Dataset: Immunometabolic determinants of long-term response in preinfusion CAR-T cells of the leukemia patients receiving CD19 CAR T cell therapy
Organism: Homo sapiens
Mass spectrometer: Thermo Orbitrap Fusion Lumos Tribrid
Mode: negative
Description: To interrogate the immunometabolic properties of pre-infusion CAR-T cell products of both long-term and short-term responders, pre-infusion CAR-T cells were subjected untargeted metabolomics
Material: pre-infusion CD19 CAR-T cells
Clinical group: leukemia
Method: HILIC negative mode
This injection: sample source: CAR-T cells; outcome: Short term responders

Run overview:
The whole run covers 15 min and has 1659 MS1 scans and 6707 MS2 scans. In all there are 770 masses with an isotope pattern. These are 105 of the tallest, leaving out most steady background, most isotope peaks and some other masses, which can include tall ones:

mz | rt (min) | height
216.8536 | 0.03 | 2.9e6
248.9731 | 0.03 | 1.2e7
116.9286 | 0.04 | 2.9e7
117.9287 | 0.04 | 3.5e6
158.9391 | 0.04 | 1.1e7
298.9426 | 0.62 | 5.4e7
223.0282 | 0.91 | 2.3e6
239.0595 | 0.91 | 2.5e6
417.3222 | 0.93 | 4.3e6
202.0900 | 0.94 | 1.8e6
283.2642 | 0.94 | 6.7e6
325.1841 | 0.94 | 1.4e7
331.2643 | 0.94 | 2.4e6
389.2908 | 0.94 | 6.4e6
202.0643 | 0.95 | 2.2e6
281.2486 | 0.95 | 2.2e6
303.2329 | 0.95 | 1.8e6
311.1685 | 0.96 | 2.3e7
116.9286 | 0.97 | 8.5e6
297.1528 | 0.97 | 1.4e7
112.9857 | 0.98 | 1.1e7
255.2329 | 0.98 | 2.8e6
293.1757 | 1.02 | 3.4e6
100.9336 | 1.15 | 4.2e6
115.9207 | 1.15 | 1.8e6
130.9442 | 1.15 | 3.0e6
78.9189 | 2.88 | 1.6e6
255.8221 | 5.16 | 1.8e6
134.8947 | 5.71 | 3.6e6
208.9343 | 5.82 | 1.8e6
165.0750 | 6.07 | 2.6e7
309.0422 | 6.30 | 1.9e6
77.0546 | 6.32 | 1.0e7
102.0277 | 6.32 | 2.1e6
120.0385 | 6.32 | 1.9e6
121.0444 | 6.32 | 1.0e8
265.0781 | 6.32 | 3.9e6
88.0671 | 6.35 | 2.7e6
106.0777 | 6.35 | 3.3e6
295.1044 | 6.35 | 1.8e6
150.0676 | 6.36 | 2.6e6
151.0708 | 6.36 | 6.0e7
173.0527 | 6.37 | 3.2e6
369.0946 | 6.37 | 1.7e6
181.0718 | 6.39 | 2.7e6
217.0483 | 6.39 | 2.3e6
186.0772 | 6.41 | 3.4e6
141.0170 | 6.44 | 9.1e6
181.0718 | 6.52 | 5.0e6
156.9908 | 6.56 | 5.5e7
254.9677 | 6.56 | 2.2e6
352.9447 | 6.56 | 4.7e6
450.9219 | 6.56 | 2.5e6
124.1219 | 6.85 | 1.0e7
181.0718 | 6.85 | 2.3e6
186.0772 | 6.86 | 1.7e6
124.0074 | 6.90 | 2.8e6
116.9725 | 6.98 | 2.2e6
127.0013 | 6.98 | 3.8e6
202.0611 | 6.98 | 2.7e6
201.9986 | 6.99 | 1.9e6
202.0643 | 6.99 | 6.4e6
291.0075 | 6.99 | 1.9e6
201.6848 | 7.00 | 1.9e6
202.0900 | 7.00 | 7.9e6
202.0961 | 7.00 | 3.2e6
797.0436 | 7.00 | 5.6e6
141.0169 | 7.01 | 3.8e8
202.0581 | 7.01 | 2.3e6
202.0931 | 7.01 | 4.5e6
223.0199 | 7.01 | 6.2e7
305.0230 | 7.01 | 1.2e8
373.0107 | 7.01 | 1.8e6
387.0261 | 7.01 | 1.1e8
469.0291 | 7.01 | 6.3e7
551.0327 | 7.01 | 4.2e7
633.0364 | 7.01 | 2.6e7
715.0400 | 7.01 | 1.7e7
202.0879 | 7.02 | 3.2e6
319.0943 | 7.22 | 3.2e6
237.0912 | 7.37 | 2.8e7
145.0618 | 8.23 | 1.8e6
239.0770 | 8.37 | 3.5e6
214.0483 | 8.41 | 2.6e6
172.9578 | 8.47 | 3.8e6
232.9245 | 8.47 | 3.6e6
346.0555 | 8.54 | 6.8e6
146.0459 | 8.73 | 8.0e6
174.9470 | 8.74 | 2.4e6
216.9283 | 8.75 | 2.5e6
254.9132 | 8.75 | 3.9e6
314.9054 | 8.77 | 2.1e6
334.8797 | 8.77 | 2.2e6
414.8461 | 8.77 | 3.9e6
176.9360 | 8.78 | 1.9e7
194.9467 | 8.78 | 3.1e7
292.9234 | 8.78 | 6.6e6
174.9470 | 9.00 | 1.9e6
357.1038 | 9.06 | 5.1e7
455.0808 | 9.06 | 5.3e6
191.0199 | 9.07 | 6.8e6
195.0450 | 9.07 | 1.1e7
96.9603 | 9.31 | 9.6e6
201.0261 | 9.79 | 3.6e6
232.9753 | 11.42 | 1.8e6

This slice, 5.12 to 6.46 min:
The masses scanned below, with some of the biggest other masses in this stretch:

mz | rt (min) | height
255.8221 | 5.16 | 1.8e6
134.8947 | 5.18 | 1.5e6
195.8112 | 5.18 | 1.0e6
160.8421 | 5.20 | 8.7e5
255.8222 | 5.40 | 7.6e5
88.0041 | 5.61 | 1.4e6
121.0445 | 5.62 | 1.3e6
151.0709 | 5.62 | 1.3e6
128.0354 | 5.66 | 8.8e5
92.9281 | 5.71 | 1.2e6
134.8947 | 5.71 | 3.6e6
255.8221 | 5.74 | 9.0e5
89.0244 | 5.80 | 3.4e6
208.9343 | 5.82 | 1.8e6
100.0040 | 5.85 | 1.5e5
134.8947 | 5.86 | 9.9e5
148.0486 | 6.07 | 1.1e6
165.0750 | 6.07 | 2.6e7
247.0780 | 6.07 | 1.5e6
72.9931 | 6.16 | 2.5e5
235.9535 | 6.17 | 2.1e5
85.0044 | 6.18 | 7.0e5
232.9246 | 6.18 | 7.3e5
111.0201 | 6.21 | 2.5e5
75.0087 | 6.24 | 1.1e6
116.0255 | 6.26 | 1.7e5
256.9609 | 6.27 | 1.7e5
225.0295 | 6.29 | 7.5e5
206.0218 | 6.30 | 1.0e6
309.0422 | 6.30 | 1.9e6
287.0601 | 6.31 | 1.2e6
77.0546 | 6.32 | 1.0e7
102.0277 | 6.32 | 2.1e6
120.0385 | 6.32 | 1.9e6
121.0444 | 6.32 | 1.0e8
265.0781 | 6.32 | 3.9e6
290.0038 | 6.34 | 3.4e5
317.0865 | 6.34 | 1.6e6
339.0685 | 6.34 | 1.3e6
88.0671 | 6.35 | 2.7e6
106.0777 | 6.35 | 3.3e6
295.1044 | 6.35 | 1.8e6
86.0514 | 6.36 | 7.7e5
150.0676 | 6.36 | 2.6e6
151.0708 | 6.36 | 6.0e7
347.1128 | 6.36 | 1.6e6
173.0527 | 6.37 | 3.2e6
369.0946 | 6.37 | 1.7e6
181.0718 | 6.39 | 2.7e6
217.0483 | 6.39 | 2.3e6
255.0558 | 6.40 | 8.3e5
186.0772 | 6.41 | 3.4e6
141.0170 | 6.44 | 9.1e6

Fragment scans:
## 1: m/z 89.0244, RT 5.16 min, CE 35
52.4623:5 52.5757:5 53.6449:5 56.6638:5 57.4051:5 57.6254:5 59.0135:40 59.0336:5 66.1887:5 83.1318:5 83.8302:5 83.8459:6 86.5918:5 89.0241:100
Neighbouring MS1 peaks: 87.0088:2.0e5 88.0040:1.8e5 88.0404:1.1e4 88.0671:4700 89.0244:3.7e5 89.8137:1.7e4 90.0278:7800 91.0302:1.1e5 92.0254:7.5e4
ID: Ion formula C3H5O3-; adduct and structure open. A better scan would help confirm this.

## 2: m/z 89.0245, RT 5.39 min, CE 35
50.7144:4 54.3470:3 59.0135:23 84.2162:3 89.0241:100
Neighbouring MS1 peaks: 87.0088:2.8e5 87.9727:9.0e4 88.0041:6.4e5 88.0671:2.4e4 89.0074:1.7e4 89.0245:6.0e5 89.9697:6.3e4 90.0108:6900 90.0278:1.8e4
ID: Likely formula C3H6O3 ([M-H]-, ion C3H5O3-). A better scan would help confirm this. Confidence 0.86.
Annotated peaks: 59.0135 C2H3O2- (CH2O lost); 89.0241 C3H5O3- (precursor)
Candidates for C3H6O3 [M-H]-, with the chance of each: Dihydroxyacetone, O=C(CO)CO: 32%; 3-hydroxypropionic acid, O=C(O)CCO: 5%; 3-(hydroxymethyl)oxiran-2-ol, OCC1OC1O: 3%; other: 60%

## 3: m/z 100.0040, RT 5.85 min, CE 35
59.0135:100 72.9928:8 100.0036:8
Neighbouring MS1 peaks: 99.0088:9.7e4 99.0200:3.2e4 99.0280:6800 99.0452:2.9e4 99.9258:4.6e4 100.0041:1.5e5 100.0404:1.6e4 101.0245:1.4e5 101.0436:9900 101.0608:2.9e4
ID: Likely formula C3H3NO3 ([M-H]-, ion C3H2NO3-). Some main peaks are unassigned, so the spectrum may be mixed.

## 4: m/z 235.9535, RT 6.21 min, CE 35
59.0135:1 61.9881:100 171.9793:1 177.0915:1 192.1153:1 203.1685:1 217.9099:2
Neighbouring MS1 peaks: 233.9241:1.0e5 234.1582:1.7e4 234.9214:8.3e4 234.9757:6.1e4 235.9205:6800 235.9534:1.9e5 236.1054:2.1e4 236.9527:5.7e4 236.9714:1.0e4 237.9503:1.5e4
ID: Tentative formulas, best first: C5H3ClN3O4S- 0.13. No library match.

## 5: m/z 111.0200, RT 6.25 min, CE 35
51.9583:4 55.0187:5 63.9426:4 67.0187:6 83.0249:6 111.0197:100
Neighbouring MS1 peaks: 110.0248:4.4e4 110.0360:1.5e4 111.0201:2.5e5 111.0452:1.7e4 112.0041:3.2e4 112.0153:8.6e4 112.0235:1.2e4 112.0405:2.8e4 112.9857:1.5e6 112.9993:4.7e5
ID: Likely formula C4H4N2O2 ([M-H]-, ion C4H3N2O2-).

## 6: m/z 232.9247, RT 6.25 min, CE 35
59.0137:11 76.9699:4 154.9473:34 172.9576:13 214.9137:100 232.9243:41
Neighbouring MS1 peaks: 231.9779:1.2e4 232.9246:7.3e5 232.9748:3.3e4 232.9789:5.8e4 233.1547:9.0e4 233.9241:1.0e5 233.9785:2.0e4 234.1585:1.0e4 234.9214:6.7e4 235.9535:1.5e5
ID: Likely inorganic or metal-containing ion. Confidence 0.80.

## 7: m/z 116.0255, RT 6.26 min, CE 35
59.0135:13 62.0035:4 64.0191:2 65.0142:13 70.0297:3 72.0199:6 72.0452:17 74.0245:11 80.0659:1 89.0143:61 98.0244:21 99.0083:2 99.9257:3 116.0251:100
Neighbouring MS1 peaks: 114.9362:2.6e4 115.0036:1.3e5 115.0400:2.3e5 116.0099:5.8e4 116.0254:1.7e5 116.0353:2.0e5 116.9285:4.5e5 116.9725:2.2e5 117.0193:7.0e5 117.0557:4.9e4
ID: Likely formula C6H3N3 ([M-H]-, ion C6H2N3-). The spectrum may be mixed.

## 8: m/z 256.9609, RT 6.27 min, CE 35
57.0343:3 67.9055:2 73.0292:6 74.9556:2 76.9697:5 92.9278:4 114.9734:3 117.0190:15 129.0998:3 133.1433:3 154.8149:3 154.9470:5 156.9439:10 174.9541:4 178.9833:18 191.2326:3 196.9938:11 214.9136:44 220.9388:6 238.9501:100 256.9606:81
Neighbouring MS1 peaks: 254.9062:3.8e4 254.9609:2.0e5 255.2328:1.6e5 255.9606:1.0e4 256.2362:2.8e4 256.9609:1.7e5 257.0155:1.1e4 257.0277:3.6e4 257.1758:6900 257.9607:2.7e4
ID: Likely inorganic or metal-containing ion. Confidence 0.80.

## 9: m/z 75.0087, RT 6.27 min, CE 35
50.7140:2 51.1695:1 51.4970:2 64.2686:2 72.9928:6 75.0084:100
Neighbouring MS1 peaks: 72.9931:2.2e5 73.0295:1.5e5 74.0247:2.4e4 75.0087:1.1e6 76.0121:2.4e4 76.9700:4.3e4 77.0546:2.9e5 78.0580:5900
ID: Ion formula C2H3O3-; adduct and structure open. A better scan would help confirm this.

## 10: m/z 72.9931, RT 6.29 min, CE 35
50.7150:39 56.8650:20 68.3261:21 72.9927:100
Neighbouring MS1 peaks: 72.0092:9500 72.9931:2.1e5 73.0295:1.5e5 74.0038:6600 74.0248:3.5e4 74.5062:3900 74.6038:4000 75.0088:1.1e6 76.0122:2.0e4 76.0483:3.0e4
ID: Best ion formula, uncertain: C2HO3-. A better scan would help confirm this.

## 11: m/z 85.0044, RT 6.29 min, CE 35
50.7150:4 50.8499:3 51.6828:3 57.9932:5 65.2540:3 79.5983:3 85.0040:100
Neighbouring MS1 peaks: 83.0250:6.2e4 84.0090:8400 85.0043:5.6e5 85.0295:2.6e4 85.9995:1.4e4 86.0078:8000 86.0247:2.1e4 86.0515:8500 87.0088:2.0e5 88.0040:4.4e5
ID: Ion formula C2HN2O2-; adduct and structure open. A better scan would help confirm this.

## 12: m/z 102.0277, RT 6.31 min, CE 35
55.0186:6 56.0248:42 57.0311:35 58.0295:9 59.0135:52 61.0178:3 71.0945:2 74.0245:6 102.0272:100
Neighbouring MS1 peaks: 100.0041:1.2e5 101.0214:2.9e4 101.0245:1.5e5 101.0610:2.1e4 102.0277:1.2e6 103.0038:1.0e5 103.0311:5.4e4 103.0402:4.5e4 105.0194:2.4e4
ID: Formula: undetermined. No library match.

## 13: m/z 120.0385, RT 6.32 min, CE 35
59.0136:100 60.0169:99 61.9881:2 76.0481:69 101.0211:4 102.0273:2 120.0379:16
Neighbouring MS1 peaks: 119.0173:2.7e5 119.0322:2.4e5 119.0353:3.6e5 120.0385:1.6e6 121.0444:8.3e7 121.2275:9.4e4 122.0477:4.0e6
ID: Losses from the precursor: CO2 to 76.0481, C2H4O2 to 60.0169. Formula: undetermined. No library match.

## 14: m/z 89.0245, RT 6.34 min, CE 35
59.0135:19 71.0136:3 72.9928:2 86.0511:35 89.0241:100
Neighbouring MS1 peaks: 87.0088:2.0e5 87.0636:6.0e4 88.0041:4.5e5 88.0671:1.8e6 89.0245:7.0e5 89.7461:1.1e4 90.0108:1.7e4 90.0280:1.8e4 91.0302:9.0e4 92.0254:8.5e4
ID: Ion formula C3H5O3-; adduct and structure open. May be an in-source fragment.

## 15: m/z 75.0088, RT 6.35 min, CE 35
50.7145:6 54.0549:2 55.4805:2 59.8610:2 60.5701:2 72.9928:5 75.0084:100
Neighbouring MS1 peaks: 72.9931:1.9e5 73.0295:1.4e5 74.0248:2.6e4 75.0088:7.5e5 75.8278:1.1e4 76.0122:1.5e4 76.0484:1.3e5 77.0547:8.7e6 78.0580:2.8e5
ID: Ion formula C2H3O3-; adduct and structure open. A better scan would help confirm this.

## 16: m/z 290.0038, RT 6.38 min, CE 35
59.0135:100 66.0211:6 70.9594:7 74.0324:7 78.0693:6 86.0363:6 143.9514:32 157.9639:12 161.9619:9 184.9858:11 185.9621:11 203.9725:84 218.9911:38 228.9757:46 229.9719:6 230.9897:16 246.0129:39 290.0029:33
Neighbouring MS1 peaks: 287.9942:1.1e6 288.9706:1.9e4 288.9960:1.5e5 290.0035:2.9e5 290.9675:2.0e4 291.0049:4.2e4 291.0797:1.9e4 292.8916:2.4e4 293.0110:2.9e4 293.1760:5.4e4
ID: Losses from the precursor: CO2 to 246.0129. Low-mass fragments fit 59.0135 C2H3O2-. Formula: undetermined. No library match.

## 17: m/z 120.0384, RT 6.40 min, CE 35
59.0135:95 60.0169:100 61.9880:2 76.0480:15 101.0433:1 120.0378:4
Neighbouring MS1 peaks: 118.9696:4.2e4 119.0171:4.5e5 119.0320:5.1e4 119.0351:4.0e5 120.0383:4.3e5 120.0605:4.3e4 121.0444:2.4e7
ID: Losses from the precursor: CO2 to 76.0480, C2H4O2 to 60.0169. Formula: undetermined. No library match.

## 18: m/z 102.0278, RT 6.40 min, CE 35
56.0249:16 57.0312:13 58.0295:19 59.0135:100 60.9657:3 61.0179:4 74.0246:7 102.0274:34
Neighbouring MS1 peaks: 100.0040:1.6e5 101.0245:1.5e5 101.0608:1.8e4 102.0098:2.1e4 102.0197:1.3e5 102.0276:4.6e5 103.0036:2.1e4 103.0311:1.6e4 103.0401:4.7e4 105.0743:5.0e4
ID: Formula: undetermined. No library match.

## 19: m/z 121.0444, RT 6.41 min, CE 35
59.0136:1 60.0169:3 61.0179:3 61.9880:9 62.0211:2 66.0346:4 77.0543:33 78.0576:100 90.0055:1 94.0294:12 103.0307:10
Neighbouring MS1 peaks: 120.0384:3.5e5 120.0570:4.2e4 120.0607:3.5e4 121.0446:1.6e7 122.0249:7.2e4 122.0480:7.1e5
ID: Losses from the precursor: CO2 to 77.0543. Formula: undetermined. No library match.

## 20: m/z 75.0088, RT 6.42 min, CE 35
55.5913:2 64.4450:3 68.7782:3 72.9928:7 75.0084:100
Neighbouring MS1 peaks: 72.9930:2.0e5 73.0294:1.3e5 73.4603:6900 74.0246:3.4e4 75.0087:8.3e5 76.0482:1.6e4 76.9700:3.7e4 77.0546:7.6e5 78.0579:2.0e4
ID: Ion formula C2H3O3-; adduct and structure open. A better scan would help confirm this.

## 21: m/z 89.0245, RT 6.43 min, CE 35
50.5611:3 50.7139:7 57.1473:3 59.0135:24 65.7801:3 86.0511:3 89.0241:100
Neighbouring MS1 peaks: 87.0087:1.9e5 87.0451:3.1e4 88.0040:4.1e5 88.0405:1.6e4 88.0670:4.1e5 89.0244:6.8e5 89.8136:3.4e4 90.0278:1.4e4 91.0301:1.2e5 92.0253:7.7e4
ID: Likely formula C3H6O3 ([M-H]-, ion C3H5O3-). A better scan would help confirm this. Confidence 0.73.
Annotated peaks: 59.0135 C2H3O2- (CH2O lost); 89.0241 C3H5O3- (precursor)
Candidates for C3H6O3 [M-H]-, with the chance of each: 3-hydroxypropionic acid, O=C(O)CCO: 29%; Methoxyacetic acid, COCC(=O)O: 8%; 2-methyloxirane-2,3-diol, CC1(O)OC1O: 7%; other: 56%

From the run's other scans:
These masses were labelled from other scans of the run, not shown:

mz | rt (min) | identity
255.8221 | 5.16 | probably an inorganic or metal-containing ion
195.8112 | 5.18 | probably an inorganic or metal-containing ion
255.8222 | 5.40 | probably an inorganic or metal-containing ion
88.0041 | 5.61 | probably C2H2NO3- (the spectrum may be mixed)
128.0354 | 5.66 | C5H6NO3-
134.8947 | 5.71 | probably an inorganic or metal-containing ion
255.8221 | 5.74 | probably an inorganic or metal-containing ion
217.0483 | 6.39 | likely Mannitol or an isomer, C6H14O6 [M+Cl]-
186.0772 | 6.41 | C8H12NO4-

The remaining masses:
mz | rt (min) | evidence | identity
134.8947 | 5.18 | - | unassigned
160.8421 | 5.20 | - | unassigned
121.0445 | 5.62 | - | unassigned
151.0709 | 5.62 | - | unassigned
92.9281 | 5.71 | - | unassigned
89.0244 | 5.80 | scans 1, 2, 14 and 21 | probably C3H6O3 [M-H]-
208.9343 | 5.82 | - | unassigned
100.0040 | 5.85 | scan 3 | probably C3H3NO3 [M-H]- (the spectrum may be mixed)
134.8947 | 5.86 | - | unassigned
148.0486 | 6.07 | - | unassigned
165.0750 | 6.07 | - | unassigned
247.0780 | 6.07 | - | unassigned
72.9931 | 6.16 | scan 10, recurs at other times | tentatively C2HO3- (perhaps background, or a peak's tail)
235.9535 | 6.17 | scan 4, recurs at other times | unassigned (perhaps background, or a peak's tail)
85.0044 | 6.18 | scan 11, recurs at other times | probably C2HN2O2- (perhaps background, or a peak's tail)
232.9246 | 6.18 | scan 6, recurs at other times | probably an inorganic or metal-containing ion (perhaps background, or a peak's tail)
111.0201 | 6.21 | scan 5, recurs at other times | probably C4H4N2O2 [M-H]- (perhaps background, or a peak's tail)
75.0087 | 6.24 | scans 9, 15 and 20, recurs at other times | probably C2H3O3- (perhaps background, or a peak's tail)
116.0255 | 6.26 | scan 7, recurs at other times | probably C6H3N3 [M-H]- (the spectrum may be mixed) (perhaps background, or a peak's tail)
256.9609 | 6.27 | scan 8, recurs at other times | probably an inorganic or metal-containing ion (perhaps background, or a peak's tail)
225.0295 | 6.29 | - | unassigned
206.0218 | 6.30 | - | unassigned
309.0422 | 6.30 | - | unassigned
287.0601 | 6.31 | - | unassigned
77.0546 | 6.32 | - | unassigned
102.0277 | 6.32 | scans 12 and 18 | unassigned
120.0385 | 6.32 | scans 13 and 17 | unassigned
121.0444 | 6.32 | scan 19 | unassigned
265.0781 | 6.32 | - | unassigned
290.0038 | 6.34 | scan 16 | unassigned
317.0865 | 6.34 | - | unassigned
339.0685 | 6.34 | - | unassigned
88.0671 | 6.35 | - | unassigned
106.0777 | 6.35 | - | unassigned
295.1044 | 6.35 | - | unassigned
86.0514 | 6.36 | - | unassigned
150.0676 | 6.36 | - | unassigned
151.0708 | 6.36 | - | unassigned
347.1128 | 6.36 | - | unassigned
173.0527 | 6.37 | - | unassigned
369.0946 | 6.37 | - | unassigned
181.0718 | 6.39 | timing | probably [M-H]- of the molecule that gives 217.0483 (likely Mannitol or an isomer)
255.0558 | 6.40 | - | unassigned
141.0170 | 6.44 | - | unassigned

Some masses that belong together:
- At 6.39 min, 2 masses probably come from one molecule, likely Mannitol or an isomer (C6H14O6): 217.0483 [M+Cl]- and 181.0718 [M-H]-.